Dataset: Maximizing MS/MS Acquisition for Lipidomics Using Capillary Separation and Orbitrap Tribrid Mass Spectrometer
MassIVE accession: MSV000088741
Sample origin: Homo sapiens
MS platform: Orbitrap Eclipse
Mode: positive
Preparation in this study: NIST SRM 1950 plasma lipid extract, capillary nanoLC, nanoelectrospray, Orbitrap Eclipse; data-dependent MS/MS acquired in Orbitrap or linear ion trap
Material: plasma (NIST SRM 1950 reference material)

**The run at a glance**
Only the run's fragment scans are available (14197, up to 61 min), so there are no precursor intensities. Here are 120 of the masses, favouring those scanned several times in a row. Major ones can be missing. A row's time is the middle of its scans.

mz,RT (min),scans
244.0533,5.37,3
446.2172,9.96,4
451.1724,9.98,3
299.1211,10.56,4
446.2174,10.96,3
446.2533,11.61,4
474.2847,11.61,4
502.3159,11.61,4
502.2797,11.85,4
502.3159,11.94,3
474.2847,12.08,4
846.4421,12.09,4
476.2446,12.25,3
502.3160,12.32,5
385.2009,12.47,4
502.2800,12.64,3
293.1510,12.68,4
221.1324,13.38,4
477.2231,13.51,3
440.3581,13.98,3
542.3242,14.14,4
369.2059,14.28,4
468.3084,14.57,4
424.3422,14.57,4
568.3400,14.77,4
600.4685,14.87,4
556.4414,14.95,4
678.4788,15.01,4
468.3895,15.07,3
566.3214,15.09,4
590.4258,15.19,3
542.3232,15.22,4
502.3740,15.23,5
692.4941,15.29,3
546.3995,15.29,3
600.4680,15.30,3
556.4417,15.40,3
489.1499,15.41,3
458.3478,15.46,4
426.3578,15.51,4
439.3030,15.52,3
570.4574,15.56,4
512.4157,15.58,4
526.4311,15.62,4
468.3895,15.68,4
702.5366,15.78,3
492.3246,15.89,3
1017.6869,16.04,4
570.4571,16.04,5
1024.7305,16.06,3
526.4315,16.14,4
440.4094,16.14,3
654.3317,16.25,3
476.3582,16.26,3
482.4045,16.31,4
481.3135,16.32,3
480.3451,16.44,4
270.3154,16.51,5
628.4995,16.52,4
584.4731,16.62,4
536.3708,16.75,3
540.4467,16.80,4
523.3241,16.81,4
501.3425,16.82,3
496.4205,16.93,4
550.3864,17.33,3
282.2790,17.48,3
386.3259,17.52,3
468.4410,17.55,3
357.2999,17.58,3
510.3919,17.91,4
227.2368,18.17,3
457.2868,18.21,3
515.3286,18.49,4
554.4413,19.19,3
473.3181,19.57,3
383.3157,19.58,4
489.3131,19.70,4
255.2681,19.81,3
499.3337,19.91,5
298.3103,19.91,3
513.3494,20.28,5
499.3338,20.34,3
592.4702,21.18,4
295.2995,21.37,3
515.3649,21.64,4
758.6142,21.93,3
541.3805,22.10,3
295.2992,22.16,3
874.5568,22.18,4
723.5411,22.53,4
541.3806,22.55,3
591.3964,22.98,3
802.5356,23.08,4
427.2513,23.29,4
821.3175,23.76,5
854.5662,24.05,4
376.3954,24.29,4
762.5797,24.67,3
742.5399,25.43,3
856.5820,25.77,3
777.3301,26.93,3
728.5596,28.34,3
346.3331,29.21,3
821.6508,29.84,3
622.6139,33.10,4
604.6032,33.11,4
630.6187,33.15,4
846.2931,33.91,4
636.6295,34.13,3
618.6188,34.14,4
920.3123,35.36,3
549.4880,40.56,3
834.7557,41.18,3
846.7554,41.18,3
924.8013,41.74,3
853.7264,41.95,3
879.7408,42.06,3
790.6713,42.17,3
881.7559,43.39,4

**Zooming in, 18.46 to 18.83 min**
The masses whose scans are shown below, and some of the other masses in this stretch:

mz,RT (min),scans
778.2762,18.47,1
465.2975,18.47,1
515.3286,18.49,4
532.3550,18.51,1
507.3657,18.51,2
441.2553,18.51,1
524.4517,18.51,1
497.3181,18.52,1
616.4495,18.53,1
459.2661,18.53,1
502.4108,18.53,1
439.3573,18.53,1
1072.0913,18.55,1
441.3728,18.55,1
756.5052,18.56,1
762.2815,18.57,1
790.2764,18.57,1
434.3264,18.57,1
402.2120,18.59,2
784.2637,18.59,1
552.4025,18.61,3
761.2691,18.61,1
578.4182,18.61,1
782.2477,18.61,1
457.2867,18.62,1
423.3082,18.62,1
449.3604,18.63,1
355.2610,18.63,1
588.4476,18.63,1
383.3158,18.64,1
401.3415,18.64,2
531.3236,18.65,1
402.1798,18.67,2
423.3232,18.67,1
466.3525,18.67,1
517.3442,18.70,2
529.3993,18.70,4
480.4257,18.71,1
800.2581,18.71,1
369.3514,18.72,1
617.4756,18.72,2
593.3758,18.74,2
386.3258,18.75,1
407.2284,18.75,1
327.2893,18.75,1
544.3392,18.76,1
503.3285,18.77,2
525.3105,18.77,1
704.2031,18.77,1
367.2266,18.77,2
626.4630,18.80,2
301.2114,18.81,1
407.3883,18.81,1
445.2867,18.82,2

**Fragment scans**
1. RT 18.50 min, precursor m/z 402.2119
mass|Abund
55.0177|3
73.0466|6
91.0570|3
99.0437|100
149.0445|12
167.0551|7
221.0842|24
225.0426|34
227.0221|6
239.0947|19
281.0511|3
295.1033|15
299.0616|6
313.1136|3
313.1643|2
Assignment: Reads as siloxane background ion.

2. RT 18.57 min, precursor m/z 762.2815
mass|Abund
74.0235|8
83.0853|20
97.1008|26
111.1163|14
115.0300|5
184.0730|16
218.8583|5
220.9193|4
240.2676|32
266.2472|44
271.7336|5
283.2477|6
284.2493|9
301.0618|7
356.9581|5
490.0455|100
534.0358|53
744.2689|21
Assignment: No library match. Formula: undetermined. Precursor loses H2O to 744.2689. By mass alone: 111.1163 C8H15+, 97.1008 C7H13+, 83.0853 C6H11+, 74.0235 C2H4NO2+.

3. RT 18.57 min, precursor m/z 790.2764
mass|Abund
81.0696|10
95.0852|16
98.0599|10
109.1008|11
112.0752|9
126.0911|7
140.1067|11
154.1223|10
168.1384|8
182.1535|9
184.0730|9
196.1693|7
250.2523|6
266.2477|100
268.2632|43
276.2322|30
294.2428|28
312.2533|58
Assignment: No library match. Formula: undetermined. By mass alone: 168.1384 C10H18NO+, 154.1223 C9H16NO+, 140.1067 C8H14NO+, 126.0911 C7H12NO+, 112.0752 C6H10NO+, 109.1008 C8H13+, 98.0599 C5H8NO+, 95.0852 C7H11+, 81.0696 C6H9+.

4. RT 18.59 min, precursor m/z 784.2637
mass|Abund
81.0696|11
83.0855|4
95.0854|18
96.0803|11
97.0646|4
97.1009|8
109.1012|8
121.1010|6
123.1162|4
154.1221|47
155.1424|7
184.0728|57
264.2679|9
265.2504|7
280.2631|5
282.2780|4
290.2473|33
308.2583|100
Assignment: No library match. Formula: undetermined. By mass alone: 155.1424 C10H19O+, 154.1221 C9H16NO+, 121.1010 C9H13+, 109.1012 C8H13+, 97.1009 C7H13+, 96.0803 C6H10N+, 95.0854 C7H11+, 81.0696 C6H9+.

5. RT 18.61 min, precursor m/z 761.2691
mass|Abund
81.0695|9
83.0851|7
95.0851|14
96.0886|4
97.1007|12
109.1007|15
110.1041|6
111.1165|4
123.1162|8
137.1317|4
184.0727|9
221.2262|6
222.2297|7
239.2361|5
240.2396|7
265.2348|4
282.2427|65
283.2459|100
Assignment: Ion formula probably C33H46NO19+. The selected precursor is its M+1 isotope peak.

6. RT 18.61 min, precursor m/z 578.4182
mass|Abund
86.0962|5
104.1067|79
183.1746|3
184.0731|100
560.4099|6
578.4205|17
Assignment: lysophosphatidylcholine; LPC 22:1; C30H60NO7P; [M+H]+.
Peaks: 86.0962 C5H12N+; 104.1067 C5H14NO+; 184.0731 C5H15NO4P+; 578.4205 C30H61NO7P+ (precursor)

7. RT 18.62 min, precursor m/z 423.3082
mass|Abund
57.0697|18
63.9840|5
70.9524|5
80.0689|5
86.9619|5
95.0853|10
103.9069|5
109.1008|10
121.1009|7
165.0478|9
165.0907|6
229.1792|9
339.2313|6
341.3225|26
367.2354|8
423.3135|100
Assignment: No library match. Formula: undetermined. By mass alone: 165.0907 C10H13O2+, 121.1009 C9H13+, 109.1008 C8H13+, 95.0853 C7H11+, 57.0697 C4H9+.

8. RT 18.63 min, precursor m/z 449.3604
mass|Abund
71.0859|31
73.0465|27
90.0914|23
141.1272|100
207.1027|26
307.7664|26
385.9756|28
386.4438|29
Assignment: Ion formula C26H50NaO4+; adduct and structure open. Another ion of the same compound would help confirm this.

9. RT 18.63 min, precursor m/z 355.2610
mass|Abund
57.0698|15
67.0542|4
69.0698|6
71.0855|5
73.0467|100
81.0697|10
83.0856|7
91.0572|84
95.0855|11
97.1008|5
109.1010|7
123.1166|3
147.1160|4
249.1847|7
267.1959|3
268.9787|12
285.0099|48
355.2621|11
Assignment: Ion formula probably C22H36NaO2+. Another ion of the same compound would help confirm this. Much of the strong signal is not assigned to this ion.

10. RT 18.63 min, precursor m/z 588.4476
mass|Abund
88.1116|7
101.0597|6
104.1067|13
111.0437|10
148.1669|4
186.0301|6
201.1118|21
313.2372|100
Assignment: Ion C32H62NO8+, likely [M+NH4]+ of C32H58O8; structure open.
Peaks: 101.0597 C5H9O2+; 111.0437 C6H7O2+; 201.1118 C10H17O4+; 313.2372 C18H33O4+

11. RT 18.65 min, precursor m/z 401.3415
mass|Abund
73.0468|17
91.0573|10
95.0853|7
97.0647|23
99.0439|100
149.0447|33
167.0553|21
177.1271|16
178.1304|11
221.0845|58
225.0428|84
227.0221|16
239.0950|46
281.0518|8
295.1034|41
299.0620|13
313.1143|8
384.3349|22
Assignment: Ion formula probably C27H45O2+. Much of the strong signal is not assigned to this ion.

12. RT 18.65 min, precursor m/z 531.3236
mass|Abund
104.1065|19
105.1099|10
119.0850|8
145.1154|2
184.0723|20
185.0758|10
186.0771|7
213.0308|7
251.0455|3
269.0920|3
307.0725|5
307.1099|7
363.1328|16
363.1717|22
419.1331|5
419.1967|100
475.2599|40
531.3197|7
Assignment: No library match. Formula: undetermined. Precursor loses C4H8 to 475.2599. By mass alone: 119.0850 C9H11+, 104.1065 C5H14NO+. Possible markers: 104.1065 (choline).

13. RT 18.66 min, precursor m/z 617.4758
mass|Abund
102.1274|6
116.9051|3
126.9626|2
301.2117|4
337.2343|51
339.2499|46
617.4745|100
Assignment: Ion formula probably C36H66NaO6+.
Peaks: 126.9626 C2NaO5+; 337.2343 C18H34NaO4+; 339.2499 C18H36NaO4+; 617.4745 C36H66NaO6+ (precursor)

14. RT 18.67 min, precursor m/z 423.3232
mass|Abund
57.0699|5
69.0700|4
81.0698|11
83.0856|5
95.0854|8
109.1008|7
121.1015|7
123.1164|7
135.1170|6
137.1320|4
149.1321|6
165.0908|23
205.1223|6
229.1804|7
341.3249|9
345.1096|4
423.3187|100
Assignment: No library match. Formula: undetermined. By mass alone: 165.0908 C10H13O2+, 149.1321 C11H17+, 137.1320 C10H17+, 135.1170 C10H15+, 123.1164 C9H15+, 109.1008 C8H13+, 95.0854 C7H11+, 83.0856 C6H11+, 81.0698 C6H9+, 69.0700 C5H9+, 57.0699 C4H9+.

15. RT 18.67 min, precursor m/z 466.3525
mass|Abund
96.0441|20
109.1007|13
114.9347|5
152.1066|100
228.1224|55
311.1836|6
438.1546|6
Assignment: Ion formula probably C27H48NO5+.
Peaks: 96.0441 C5H6NO+; 109.1007 C8H13+; 152.1066 C9H14NO+; 228.1224 C11H18NO4+; 311.1836 C17H27O5+

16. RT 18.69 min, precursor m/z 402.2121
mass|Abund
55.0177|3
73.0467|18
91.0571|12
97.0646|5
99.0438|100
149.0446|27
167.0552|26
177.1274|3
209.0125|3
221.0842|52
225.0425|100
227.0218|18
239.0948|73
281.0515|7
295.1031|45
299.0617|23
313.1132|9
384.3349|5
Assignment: Reads as siloxane background ion.

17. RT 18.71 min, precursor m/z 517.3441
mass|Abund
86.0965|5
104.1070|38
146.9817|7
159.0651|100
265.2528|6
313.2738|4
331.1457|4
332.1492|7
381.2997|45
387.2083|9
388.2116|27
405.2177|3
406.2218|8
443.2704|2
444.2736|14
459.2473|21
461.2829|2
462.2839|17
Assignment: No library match. Formula: undetermined. By mass alone: 159.0651 C7H11O4+, 104.1070 C5H14NO+. Possible markers: 104.1070 (choline).

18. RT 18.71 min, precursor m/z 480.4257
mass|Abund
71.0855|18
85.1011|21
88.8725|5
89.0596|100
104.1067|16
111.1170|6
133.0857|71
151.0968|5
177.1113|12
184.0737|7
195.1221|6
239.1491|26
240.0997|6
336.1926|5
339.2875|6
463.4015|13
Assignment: Ion C26H58NO6+, likely [M+NH4]+ of C26H54O6; structure open.
Peaks: 71.0855 C5H11+; 85.1011 C6H13+; 111.1170 C8H15+; 151.0968 C6H15O4+; 195.1221 C8H19O5+; 239.1491 C10H23O6+
Ranked candidates for C26H54O6 [M+NH4]+: 2-[2-[2-[2-(2-hexadecoxyethoxy)ethoxy]ethoxy]ethoxy]ethanol, CCCCCCCCCCCCCCCCOCCOCCOCCOCCOCCO: 48%; something else: 52%

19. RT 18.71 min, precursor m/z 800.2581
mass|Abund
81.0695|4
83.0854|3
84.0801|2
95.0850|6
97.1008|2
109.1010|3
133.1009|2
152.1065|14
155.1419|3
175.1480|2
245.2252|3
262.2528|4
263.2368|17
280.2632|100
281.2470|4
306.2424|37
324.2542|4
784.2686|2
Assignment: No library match. Formula: undetermined. By mass alone: 152.1065 C9H14NO+, 95.0850 C7H11+.

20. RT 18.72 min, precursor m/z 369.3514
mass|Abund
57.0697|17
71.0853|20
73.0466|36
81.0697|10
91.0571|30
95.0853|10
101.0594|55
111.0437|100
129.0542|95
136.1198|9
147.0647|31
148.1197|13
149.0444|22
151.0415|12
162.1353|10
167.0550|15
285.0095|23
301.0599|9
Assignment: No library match. Formula: undetermined. By mass alone: 149.0444 C5H9O5+, 147.0647 C6H11O4+, 129.0542 C6H9O3+, 111.0437 C6H7O2+, 101.0594 C5H9O2+, 95.0853 C7H11+, 81.0697 C6H9+, 71.0853 C5H11+, 57.0697 C4H9+.

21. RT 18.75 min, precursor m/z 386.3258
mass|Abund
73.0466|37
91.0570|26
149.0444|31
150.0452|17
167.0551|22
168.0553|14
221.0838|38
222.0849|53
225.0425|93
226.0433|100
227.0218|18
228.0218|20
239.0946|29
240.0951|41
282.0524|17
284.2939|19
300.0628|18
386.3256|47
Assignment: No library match. Formula: undetermined. By mass alone: 168.0553 C10H6N3+, 149.0444 C5H9O5+.

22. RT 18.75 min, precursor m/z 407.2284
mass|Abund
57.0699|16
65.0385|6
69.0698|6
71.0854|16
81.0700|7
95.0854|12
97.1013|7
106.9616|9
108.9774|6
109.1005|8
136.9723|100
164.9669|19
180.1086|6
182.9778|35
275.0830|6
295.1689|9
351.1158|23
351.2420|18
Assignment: Ion C20H39O4S2+, likely [M+H]+ of C20H38O4S2; structure open.
Peaks: 57.0699 C4H9+; 65.0385 C5H5+; 69.0698 C5H9+; 71.0854 C5H11+; 81.0700 C6H9+; 95.0854 C7H11+; 97.1013 C7H13+; 106.9616 C2H3OS2+; 108.9774 C2H5OS2+; 109.1005 C8H13+; 136.9723 C3H5O2S2+; 164.9669 C4H5O3S2+; 182.9778 C4H7O4S2+
Ranked candidates for C20H38O4S2 [M+H]+: CCCCC(CC)COC(=O)CSSCC(=O)OCC(CC)CCCC: 40%; CC(C)CCCCCOC(=O)CSSCC(=O)OCCCCCC(C)C: 6%; octyl 2-[(2-octoxy-2-oxoethyl)disulfanyl]acetate, CCCCCCCCOC(=O)CSSCC(=O)OCCCCCCCC: 4%; something else: 50%

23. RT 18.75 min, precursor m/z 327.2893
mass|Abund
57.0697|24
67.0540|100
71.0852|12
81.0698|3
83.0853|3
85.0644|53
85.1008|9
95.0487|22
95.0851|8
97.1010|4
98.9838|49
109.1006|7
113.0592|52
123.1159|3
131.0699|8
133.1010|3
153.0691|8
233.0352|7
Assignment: Ion C20H39O3+, likely [M+H]+ of C20H38O3; structure open. Likely class: Fatty Acyls.
Peaks: 57.0697 C4H9+; 67.0540 C5H7+; 71.0852 C5H11+; 85.0644 C5H9O+; 85.1008 C6H13+; 95.0487 C6H7O+; 95.0851 C7H11+; 109.1006 C8H13+; 113.0592 C6H9O2+; 131.0699 C6H11O3+
Ranked candidates for C20H38O3 [M+H]+: tetradecyl 5-hydroxy-2-methylpent-2-enoate, CCCCCCCCCCCCCCOC(=O)C(C)=CCCO: 18%; something else: 82%

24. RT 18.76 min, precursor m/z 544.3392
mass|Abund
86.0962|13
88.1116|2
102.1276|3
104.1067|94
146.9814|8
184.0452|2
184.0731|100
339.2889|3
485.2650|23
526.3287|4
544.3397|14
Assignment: Probably LPC 20:4, C28H50NO7P, as [M+H]+.
Peaks: 86.0962 C5H12N+; 104.1067 C5H14NO+; 184.0731 C5H15NO4P+; 485.2650 C25H42O7P+; 544.3397 C28H51NO7P+ (precursor)

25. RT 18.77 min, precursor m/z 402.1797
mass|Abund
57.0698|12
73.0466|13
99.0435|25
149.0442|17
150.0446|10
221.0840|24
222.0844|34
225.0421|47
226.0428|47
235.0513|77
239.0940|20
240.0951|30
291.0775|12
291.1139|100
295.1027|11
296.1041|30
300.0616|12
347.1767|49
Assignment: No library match. Formula: undetermined. By mass alone: 149.0442 C5H9O5+, 99.0435 C5H7O2+, 57.0698 C4H9+.

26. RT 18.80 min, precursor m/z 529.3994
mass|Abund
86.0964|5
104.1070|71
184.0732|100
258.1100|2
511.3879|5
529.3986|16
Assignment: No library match. Candidate ion formulas, none certain: C32H53N2O4+ 0.84. Assuming C32H53N2O4+: assigned ions: 511.3879 C32H51N2O3+, 104.1070 C5H14NO+, 86.0964 C5H12N+.

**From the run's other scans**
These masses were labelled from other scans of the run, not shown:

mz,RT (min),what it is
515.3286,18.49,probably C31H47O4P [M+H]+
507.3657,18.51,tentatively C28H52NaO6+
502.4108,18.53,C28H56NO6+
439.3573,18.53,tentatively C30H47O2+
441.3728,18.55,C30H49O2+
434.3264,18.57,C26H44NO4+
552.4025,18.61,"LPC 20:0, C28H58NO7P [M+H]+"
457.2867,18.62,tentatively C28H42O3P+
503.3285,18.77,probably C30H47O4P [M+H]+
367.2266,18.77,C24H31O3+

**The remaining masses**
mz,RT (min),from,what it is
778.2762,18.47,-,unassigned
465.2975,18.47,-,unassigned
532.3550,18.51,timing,probably [M+NH4]+ of the molecule that gives 515.3286 (C31H47O4P)
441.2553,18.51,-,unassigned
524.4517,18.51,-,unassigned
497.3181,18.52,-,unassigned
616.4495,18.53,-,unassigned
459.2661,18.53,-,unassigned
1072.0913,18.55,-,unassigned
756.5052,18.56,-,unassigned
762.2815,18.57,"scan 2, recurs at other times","unassigned (perhaps background, or a peak's tail)"
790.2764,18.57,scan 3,unassigned
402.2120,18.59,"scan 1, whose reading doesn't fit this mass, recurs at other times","unassigned (perhaps background, or a peak's tail)"
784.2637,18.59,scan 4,unassigned
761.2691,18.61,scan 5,perhaps an isotope peak of C33H46NO19+
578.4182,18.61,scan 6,"LPC 22:1, C30H60NO7P [M+H]+"
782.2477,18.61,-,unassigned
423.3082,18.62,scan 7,unassigned
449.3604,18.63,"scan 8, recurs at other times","probably C26H50NaO4+ (perhaps background, or a peak's tail)"
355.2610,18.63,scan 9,tentatively C22H36NaO2+ (the spectrum may be mixed)
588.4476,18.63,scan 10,probably C32H58O8 [M+NH4]+
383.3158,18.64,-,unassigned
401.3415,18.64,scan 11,tentatively C27H45O2+ (the spectrum may be mixed)
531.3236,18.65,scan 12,unassigned
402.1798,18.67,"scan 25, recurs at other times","unassigned (perhaps background, or a peak's tail)"
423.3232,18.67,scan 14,unassigned
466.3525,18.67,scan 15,tentatively C27H48NO5+
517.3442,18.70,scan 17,unassigned
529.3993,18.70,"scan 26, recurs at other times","unassigned (perhaps background, or a peak's tail)"
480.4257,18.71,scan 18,probably C26H54O6 [M+NH4]+
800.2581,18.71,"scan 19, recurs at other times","unassigned (perhaps background, or a peak's tail)"
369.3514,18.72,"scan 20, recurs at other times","unassigned (perhaps background, or a peak's tail)"
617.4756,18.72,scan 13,tentatively C36H66NaO6+
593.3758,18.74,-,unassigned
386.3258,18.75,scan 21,unassigned
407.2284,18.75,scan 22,probably C20H38O4S2 [M+H]+
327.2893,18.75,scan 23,probably C20H38O3 [M+H]+
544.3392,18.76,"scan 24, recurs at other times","likely LPC 20:4, C28H50NO7P [M+H]+ (perhaps background, or a peak's tail)"
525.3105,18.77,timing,probably [M+Na]+ of the molecule that gives 503.3285 (C30H47O4P)
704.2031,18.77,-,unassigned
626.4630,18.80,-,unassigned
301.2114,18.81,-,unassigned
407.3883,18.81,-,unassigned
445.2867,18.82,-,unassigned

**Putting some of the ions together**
- At 18.49 min, 2 masses probably come from one molecule, C31H47O4P: 515.3286 [M+H]+ and 532.3550 [M+NH4]+.
- At 18.77 min, 2 masses probably come from one molecule, C30H47O4P: 503.3285 [M+H]+ and 525.3105 [M+Na]+.